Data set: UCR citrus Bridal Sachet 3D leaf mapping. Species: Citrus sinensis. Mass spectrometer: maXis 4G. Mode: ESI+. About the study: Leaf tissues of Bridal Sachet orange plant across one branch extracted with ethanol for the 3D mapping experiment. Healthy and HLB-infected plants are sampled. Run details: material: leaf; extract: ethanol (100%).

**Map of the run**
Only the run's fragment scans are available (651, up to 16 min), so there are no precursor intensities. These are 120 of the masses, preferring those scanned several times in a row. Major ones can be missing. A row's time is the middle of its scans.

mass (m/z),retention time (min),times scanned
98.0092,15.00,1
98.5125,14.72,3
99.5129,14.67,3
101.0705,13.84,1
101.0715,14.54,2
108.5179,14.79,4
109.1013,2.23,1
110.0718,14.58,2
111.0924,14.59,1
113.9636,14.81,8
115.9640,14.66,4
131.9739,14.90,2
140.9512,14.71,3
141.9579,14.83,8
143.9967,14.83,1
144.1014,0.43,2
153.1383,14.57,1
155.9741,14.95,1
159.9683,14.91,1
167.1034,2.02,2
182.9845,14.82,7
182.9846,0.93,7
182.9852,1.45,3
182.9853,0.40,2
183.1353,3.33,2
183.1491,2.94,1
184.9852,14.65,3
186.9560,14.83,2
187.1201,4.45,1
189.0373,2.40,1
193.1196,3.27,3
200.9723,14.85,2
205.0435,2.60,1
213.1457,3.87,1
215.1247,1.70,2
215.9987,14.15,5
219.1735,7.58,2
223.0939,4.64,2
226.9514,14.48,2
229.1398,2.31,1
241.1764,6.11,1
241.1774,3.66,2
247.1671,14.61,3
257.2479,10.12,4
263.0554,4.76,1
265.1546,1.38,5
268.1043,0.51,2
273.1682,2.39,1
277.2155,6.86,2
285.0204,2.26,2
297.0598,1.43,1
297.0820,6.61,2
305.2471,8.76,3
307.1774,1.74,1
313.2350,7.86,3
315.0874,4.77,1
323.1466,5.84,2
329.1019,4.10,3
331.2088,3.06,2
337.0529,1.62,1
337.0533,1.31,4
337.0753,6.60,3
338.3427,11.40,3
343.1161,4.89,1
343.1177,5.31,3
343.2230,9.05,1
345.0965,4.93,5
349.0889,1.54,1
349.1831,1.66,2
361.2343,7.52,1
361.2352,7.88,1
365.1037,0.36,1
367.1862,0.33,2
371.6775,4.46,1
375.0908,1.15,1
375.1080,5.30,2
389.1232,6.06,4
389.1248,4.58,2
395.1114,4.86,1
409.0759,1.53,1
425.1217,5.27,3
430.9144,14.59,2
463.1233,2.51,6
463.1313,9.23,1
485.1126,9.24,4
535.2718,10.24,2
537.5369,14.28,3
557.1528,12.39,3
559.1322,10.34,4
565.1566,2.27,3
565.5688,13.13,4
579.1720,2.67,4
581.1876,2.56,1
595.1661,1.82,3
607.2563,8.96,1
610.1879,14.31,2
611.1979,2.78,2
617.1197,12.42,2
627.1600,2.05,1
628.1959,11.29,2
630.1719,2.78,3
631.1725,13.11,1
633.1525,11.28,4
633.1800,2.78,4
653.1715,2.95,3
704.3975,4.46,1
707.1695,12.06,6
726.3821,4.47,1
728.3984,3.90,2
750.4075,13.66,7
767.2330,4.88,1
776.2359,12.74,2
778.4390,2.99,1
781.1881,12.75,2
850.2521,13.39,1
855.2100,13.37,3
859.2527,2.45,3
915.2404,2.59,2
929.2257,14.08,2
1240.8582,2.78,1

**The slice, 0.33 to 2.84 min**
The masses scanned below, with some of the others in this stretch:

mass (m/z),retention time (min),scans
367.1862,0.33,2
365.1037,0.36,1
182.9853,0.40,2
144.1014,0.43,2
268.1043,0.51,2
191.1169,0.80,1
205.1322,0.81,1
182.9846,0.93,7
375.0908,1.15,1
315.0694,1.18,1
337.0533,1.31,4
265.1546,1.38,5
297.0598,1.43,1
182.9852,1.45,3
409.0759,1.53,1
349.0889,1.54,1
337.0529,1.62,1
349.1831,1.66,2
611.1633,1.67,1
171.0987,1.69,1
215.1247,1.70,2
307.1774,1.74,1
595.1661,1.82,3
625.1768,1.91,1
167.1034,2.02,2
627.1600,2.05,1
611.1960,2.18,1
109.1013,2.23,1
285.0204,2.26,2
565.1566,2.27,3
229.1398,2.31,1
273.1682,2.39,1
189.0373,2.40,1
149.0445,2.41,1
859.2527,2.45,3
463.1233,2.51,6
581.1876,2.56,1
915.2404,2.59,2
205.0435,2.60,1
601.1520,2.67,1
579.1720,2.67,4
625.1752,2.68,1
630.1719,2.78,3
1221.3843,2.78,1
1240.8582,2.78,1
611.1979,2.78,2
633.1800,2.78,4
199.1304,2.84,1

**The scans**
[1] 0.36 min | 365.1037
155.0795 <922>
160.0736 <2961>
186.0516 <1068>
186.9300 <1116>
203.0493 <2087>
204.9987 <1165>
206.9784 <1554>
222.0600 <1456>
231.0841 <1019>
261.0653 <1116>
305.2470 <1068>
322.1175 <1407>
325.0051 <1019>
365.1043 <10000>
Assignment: Composition C12H22NaO11+; not identified further. A better scan would help confirm this.

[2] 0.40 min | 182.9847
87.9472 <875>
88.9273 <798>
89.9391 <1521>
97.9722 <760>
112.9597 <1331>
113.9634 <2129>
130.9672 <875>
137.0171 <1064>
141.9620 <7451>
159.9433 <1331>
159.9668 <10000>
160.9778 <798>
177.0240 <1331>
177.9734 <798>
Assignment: Likely inorganic or metal-containing ion.

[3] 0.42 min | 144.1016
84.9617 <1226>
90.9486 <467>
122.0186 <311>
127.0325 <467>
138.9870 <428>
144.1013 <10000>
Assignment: Ion formula probably C7H14NO2+.

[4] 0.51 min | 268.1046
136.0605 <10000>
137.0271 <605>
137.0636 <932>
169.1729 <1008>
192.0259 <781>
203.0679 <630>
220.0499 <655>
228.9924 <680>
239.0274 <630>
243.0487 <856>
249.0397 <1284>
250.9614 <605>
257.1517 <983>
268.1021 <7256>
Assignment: [M+H]+ of C10H13N5O4; a weak lead is Adenosine, Nc1ncnc2c1ncn2C1OC(CO)C(O)C1O or something close to it. A better scan would help confirm this.
Candidates for C10H13N5O4 [M+H]+, with the chance of each:
Adenosine, Nc1ncnc2c1ncn2C1OC(CO)C(O)C1O (0.47)
5-[(6-aminopurin-9-yl)methyl]oxolane-2,3,4-triol, Nc1ncnc2c1ncn2CC1OC(O)C(O)C1O (0.03)
other (0.50)

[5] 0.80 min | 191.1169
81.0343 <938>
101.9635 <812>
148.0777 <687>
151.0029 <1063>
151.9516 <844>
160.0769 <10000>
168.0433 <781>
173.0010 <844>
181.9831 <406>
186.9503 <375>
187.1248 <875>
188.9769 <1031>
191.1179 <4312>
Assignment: Composition C11H15N2O+; not identified further. A better scan would help confirm this.

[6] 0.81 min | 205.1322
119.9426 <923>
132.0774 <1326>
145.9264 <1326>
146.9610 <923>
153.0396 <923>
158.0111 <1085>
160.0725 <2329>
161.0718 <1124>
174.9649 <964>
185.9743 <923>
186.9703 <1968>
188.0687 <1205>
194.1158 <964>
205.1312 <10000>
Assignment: Ion formula probably C12H17N2O+. A better scan would help confirm this.

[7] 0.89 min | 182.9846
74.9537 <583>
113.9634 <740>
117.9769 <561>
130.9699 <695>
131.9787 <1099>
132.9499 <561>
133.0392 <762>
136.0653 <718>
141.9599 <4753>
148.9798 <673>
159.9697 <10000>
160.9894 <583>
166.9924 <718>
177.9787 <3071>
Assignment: Likely inorganic or metal-containing ion.

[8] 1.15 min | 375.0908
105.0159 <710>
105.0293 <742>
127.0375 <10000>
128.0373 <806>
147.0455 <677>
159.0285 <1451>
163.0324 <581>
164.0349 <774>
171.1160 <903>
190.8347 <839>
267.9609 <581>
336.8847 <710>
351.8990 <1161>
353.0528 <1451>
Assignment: C15H19O11+; most likely C15H18O11 as [M+H]+. No structure assigned. A better scan would help confirm this.
Peak formulas, by exact mass:
127.0375 C6H7O3+
159.0285 C6H7O5+
Candidates for C15H18O11 [M+H]+, with the chance of each:
Cc1occc(=O)c1OC1OC(COC(=O)CC(=O)O)C(O)C(O)C1O (in silico) (0.18)
other (0.82)

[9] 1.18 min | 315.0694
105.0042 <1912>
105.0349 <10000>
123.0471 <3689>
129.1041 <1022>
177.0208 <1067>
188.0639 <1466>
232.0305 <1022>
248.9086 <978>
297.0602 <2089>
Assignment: Losses from the precursor: H2O to 297.0602. Formula candidates: C15H12FN4OS+ 0.14.

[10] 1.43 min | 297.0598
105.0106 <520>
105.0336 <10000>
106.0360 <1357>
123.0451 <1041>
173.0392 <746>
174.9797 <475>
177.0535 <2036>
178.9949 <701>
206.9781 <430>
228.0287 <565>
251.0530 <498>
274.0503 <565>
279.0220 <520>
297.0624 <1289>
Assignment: Ion formula probably C13H13O8+. This ion alone may not settle the call.
Peak formulas, by exact mass:
105.0336 C7H5O+
123.0451 C7H7O2+
177.0535 C10H9O3+
251.0530 C12H11O6+
297.0624 C13H13O8+ precursor

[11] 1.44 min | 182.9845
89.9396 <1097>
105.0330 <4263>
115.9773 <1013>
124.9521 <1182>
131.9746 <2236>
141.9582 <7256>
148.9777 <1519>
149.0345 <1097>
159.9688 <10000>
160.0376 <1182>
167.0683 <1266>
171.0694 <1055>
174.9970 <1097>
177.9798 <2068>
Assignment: Likely inorganic or metal-containing ion. A better scan would help confirm this.

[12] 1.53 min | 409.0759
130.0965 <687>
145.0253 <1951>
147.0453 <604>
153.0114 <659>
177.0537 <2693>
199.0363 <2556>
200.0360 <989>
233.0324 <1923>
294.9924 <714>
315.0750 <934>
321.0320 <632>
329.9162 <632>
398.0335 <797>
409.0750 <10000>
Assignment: Ion formula probably C16H18NaO11+. A better scan would help confirm this.

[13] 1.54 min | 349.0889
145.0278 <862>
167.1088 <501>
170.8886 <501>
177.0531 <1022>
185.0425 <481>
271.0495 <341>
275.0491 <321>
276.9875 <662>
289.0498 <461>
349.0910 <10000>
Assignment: Ion formula probably C15H18NaO8+.
Peak formulas, by exact mass:
145.0278 C9H5O2+
275.0491 C12H12NaO6+
349.0910 C15H18NaO8+ precursor
Candidates for C15H18O8 [M+Na]+, with the chance of each:
5-O-(trans-feruloyl)-arabinofuranose, COc1cc(C=CC(=O)OCC2OC(O)C(O)C2O)ccc1O (0.30)
COc1cc(C=CC(=O)C(=O)C(O)C(O)C(O)CO)ccc1O (0.03)
other (0.67)

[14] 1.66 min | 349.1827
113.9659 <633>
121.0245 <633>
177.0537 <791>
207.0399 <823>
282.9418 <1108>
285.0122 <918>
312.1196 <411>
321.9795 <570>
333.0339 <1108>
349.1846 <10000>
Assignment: Ion formula probably C14H30NaO8+. This ion alone may not settle the call.

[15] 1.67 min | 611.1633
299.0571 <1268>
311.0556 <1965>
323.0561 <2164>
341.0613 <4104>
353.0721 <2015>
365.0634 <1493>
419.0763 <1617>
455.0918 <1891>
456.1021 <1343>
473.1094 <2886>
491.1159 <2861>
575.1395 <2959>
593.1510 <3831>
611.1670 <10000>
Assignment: Losses from the precursor: H2O to 593.1510, 2 H2O to 575.1395.

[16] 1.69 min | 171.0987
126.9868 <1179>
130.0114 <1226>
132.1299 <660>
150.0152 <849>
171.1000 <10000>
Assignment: Ion formula probably C7H16NaO3+. This ion alone may not settle the call.

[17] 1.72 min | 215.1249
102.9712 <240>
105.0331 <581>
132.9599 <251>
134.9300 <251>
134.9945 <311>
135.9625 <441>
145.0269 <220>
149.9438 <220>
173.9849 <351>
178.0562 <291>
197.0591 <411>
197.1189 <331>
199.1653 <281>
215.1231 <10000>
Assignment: Composition C9H20NaO4+; not identified further. This ion alone may not settle the call.

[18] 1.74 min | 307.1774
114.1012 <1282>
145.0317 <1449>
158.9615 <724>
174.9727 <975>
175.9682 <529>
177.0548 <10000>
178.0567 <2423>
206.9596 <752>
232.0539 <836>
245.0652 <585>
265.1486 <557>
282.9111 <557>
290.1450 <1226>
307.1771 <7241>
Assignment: C15H23N4O3+; most likely C15H22N4O3 as [M+H]+. No structure assigned. A better scan would help confirm this.
Peak formulas, by exact mass:
114.1012 C5H12N3+
177.0548 C10H9O3+
307.1771 C15H23N4O3+ precursor
Candidates for C15H22N4O3 [M+H]+, with the chance of each:
Feruloyl agmatine, COc1cc(C=CC(=O)NCCCCNC(=N)N)ccc1O (0.17)
other (0.83)

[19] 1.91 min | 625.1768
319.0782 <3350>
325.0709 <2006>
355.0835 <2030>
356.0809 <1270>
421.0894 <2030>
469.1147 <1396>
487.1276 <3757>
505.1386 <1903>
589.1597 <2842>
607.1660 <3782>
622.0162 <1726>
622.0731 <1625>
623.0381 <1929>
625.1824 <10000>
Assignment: Losses from the precursor: H2O to 607.1660. Formula candidates: C29H29N4O12+ 0.16.

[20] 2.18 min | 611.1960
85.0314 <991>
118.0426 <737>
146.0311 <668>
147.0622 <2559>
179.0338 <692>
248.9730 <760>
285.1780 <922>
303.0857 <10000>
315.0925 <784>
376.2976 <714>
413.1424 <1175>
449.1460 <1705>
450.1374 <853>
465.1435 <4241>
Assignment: [M+H]+ of C28H34O15; a weak lead is Hesperidin, COc1ccc(C2CC(=O)c3c(O)cc(OC4OC(COC5OC(C)C(O)C(O)C5O)C(O)C(O)C4O)cc3O2)cc1O or something close to it. Class: Flavonoids.
Peak formulas, by exact mass:
179.0338 C9H7O4+
303.0857 C16H15O6+
315.0925 C10H19O11+
413.1424 C19H25O10+
Candidates for C28H34O15 [M+H]+, with the chance of each:
Hesperidin, COc1ccc(C2CC(=O)c3c(O)cc(OC4OC(COC5OC(C)C(O)C(O)C5O)C(O)C(O)C4O)cc3O2)cc1O (0.11)
Neohesperidin, COc1ccc(C2CC(=O)c3c(O)cc(OC4OC(CO)C(O)C(O)C4OC4OC(C)C(O)C(O)C4O)cc3O2)cc1O (0.05)
COc1ccc(C2CC(=O)c3c(O)cc(O)cc3O2)cc1OC1OC(COC2OC(C)C(O)C(O)C2O)C(O)C(O)C1O (0.03)
other (0.81)

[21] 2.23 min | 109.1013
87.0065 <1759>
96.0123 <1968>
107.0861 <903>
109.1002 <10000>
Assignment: Ion formula probably C8H13+. A better scan would help confirm this.

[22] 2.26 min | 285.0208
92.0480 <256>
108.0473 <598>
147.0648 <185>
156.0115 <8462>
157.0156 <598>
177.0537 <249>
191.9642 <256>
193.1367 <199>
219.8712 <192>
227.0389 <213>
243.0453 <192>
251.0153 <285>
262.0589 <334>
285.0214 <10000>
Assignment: [M+H]+ of C10H9ClN4O2S, probably Sulfachloropyridazine, Nc1ccc(S(=O)(=O)Nc2ccc(Cl)nn2)cc1. Class: Benzene and substituted derivatives.
Peak formulas, by exact mass:
156.0115 C6H6NO2S+ from *S(=O)(=O)c1ccc(N)cc1
285.0214 C10H10ClN4O2S+ precursor
Candidates for C10H9ClN4O2S [M+H]+, with the chance of each:
Sulfachloropyridazine, Nc1ccc(S(=O)(=O)Nc2ccc(Cl)nn2)cc1 (0.80)
Sulfaclozine, Nc1ccc(S(=O)(=O)Nc2cncc(Cl)n2)cc1 (0.11)
other (0.09)

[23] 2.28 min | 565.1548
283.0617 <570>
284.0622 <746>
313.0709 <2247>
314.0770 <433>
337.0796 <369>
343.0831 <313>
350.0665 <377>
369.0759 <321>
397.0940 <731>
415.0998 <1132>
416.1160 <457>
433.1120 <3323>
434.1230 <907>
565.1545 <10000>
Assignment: C26H29O14+; most likely C26H28O14 as [M+H]+. No structure assigned.
Peak formulas, by exact mass:
283.0617 C16H11O5+
313.0709 C17H13O6+
369.0759 C23H13O5+
415.0998 C21H19O9+
433.1120 C21H21O10+
565.1545 C26H29O14+ precursor
Candidates for C26H28O14 [M+H]+, with the chance of each:
O=c1cc(-c2ccc(O)cc2)oc2c(C3OC(CO)C(O)C(O)C3OC3OC(CO)C(O)C3O)c(O)cc(O)c12 (0.06)
O=c1c(-c2ccc(O)cc2)coc2c(C3OC(CO)C(O)C(OC4OCC(O)C(O)C4O)C3O)c(O)cc(O)c12 (0.04)
O=c1cc(-c2ccc(O)c(O)c2)oc2cc(C3OC(CO)C(O)C(O)C3OC3OCC(O)(CO)C3O)cc(O)c12 (0.03)
other (0.87)

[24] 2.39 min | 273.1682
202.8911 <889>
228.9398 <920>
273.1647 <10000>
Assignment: Composition C12H26NaO5+; not identified further. This ion alone may not settle the call.

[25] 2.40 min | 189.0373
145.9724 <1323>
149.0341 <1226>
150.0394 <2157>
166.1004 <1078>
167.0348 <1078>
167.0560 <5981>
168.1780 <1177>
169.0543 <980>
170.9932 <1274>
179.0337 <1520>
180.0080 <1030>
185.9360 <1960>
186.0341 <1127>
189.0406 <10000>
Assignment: Likely siloxane background ion. A better scan would help confirm this.

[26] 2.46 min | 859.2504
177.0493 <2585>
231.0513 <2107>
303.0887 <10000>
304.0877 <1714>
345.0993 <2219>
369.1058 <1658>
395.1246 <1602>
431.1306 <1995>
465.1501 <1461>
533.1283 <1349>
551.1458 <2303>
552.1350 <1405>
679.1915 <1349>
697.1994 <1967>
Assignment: Ion formula probably C37H47O23+.
Peak formulas, by exact mass:
231.0513 C9H11O7+
303.0887 C9H19O11+
345.0993 C11H21O12+
395.1246 C26H19O4+
431.1306 C22H23O9+
551.1458 C18H31O19+
679.1915 C24H39O22+

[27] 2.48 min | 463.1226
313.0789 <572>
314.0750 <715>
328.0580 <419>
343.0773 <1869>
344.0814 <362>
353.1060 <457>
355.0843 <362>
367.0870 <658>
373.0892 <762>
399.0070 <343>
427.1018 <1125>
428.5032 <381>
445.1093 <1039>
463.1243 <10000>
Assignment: Composition C22H23O11+; not identified further.

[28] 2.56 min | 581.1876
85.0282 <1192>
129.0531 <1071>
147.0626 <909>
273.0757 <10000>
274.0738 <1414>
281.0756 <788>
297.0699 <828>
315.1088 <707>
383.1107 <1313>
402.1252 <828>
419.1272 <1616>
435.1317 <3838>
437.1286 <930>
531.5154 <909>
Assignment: C27H33O14+; most likely C27H32O14 as [M+H]+. No structure assigned. Class: Flavonoids.
Peak formulas, by exact mass:
85.0282 C4H5O2+
129.0531 C6H9O3+
273.0757 C15H13O5+
315.1088 C14H19O8+
383.1107 C21H19O7+
437.1286 C17H25O13+

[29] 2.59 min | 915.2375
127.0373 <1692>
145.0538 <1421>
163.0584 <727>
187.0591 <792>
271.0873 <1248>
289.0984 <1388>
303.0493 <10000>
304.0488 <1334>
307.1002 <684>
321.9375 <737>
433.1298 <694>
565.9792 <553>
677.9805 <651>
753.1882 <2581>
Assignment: C39H47O25+; most likely C39H46O25 as [M+H]+. No structure assigned.
Peak formulas, by exact mass:
127.0373 C6H7O3+
163.0584 C6H11O5+
187.0591 C8H11O5+
289.0984 C23H13+
303.0493 C15H11O7+
307.1002 C12H19O9+

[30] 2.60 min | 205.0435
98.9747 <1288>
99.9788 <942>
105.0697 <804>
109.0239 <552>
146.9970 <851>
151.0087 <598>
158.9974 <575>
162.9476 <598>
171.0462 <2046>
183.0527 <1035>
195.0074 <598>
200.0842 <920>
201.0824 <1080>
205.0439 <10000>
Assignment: Not annotated.

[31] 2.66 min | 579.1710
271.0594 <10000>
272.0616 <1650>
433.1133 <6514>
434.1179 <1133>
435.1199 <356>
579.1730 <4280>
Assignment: [M+H]+ of C27H30O14; a weak lead is Isorhoifolin, CC1OC(OCC2OC(Oc3cc(O)c4c(=O)cc(-c5ccc(O)cc5)oc4c3)C(O)C(O)C2O)C(O)C(O)C1O or something close to it.
Peak formulas, by exact mass:
271.0594 C15H11O5+
433.1133 C21H21O10+
579.1730 C27H31O14+ precursor

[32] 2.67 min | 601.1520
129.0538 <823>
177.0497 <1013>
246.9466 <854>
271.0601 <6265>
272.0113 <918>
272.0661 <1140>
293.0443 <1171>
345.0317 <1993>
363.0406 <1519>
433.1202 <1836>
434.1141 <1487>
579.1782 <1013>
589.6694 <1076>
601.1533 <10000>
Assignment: Comes out with scan 31, and together they fit one molecule, C27H30O14, as [M+H]+ there and [M+Na]+ here. The ion is then C27H30NaO14+.
Peak formulas, by exact mass:
129.0538 C6H9O3+
271.0601 C15H11O5+
345.0317 C9H13O14+
433.1202 C23H22NaO7+
601.1533 C27H30NaO14+ precursor

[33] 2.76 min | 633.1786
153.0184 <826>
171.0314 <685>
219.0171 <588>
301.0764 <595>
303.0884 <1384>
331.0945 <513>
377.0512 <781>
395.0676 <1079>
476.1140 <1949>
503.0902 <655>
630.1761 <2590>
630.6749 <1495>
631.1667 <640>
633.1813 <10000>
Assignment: Composition C28H34NaO15+; not identified further.
Peak formulas, by exact mass:
153.0184 C7H5O4+
301.0764 C9H17O11+
303.0884 C9H19O11+
633.1813 C28H34NaO15+ precursor

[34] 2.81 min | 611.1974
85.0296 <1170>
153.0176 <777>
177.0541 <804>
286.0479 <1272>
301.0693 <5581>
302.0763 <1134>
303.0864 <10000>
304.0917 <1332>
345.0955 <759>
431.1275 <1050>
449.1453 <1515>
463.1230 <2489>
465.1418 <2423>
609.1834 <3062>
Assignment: Likely Hesperidin, COc1ccc(C2CC(=O)c3c(O)cc(OC4OC(COC5OC(C)C(O)C(O)C5O)C(O)C(O)C4O)cc3O2)cc1O or a close isomer (C28H34O15, [M+H]+). Class: Flavonoids.
Peak formulas, by exact mass:
85.0296 C4H5O2+
153.0176 C7H5O4+
177.0541 C10H9O3+
301.0693 C16H13O6+
303.0864 C16H15O6+
345.0955 C18H17O7+
449.1453 C22H25O10+
463.1230 C22H23O11+
465.1418 C22H25O11+
Candidates for C28H34O15 [M+H]+, with the chance of each:
Hesperidin, COc1ccc(C2CC(=O)c3c(O)cc(OC4OC(COC5OC(C)C(O)C(O)C5O)C(O)C(O)C4O)cc3O2)cc1O (0.35)
Neohesperidin, COc1ccc(C2CC(=O)c3c(O)cc(OC4OC(CO)C(O)C(O)C4OC4OC(C)C(O)C(O)C4O)cc3O2)cc1O (0.04)
Clematin, COc1cc(C2CC(=O)c3c(O)cc(OC4OC(COC5OC(C)C(O)C(O)C5O)C(O)C(O)C4O)cc3O2)ccc1O (0.04)
COc1ccc(C=CC(=O)c2c(O)cc(OC3OC(CO)C(O)C(O)C3OC3OC(C)C(O)C(O)C3O)cc2O)cc1O (0.04)
other (0.53)

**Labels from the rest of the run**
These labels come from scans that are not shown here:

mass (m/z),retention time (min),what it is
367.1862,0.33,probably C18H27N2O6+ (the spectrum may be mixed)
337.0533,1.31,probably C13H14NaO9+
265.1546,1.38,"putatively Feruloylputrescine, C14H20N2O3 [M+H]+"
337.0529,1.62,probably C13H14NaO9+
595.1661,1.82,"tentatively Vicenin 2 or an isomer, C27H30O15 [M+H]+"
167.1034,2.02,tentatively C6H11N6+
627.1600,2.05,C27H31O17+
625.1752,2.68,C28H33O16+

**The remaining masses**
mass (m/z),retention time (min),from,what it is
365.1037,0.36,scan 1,probably C12H22NaO11+
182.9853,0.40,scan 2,probably an inorganic or metal-containing ion
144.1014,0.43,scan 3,tentatively C7H14NO2+
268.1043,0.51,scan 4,"tentatively Adenosine or an isomer, C10H13N5O4 [M+H]+"
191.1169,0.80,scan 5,probably C11H15N2O+
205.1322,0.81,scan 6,tentatively C12H17N2O+
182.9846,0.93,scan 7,probably an inorganic or metal-containing ion
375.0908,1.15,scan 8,probably C15H18O11 [M+H]+
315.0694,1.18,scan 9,unlabelled
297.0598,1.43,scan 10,tentatively C13H13O8+
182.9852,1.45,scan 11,probably an inorganic or metal-containing ion
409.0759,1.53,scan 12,tentatively C16H18NaO11+
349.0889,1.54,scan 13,tentatively C15H18NaO8+
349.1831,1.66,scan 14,tentatively C14H30NaO8+
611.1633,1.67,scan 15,unlabelled
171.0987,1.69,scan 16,tentatively C7H16NaO3+
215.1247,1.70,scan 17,probably C9H20NaO4+
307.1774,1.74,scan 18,probably C15H22N4O3 [M+H]+
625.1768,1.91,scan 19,unlabelled
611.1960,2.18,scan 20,"tentatively Hesperidin or an isomer, C28H34O15 [M+H]+"
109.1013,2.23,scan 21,tentatively C8H13+
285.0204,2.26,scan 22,"likely Sulfachloropyridazine, C10H9ClN4O2S [M+H]+, often an added standard"
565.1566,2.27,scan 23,probably C26H28O14 [M+H]+
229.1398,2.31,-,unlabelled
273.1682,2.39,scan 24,probably C12H26NaO5+
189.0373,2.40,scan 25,probably a siloxane background ion
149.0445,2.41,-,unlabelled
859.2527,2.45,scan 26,tentatively C37H47O23+
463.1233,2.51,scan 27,probably C22H23O11+
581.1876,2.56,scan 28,probably C27H32O14 [M+H]+
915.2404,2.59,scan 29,probably C39H46O25 [M+H]+
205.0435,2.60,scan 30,unlabelled
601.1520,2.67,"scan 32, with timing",probably [M+Na]+ of the molecule that gives 579.1720 (tentatively Isorhoifolin or an isomer)
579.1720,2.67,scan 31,"tentatively Isorhoifolin or an isomer, C27H30O14 [M+H]+"
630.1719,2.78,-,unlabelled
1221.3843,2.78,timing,probably [2M+H]+ of the molecule that gives 611.1979 (likely Hesperidin or an isomer)
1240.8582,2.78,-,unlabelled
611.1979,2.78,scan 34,"likely Hesperidin or an isomer, C28H34O15 [M+H]+"
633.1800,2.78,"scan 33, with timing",probably [M+Na]+ of the molecule that gives 611.1979 (likely Hesperidin or an isomer)
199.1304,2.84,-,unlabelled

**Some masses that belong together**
- At 2.67 min, 2 masses probably come from one molecule, tentatively Isorhoifolin or an isomer (C27H30O14): 579.1720 [M+H]+ and 601.1520 [M+Na]+.
- At 2.78 min, 3 masses probably come from one molecule, likely Hesperidin or an isomer (C28H34O15): 611.1979 [M+H]+, 633.1800 [M+Na]+ and 1221.3843 [2M+H]+.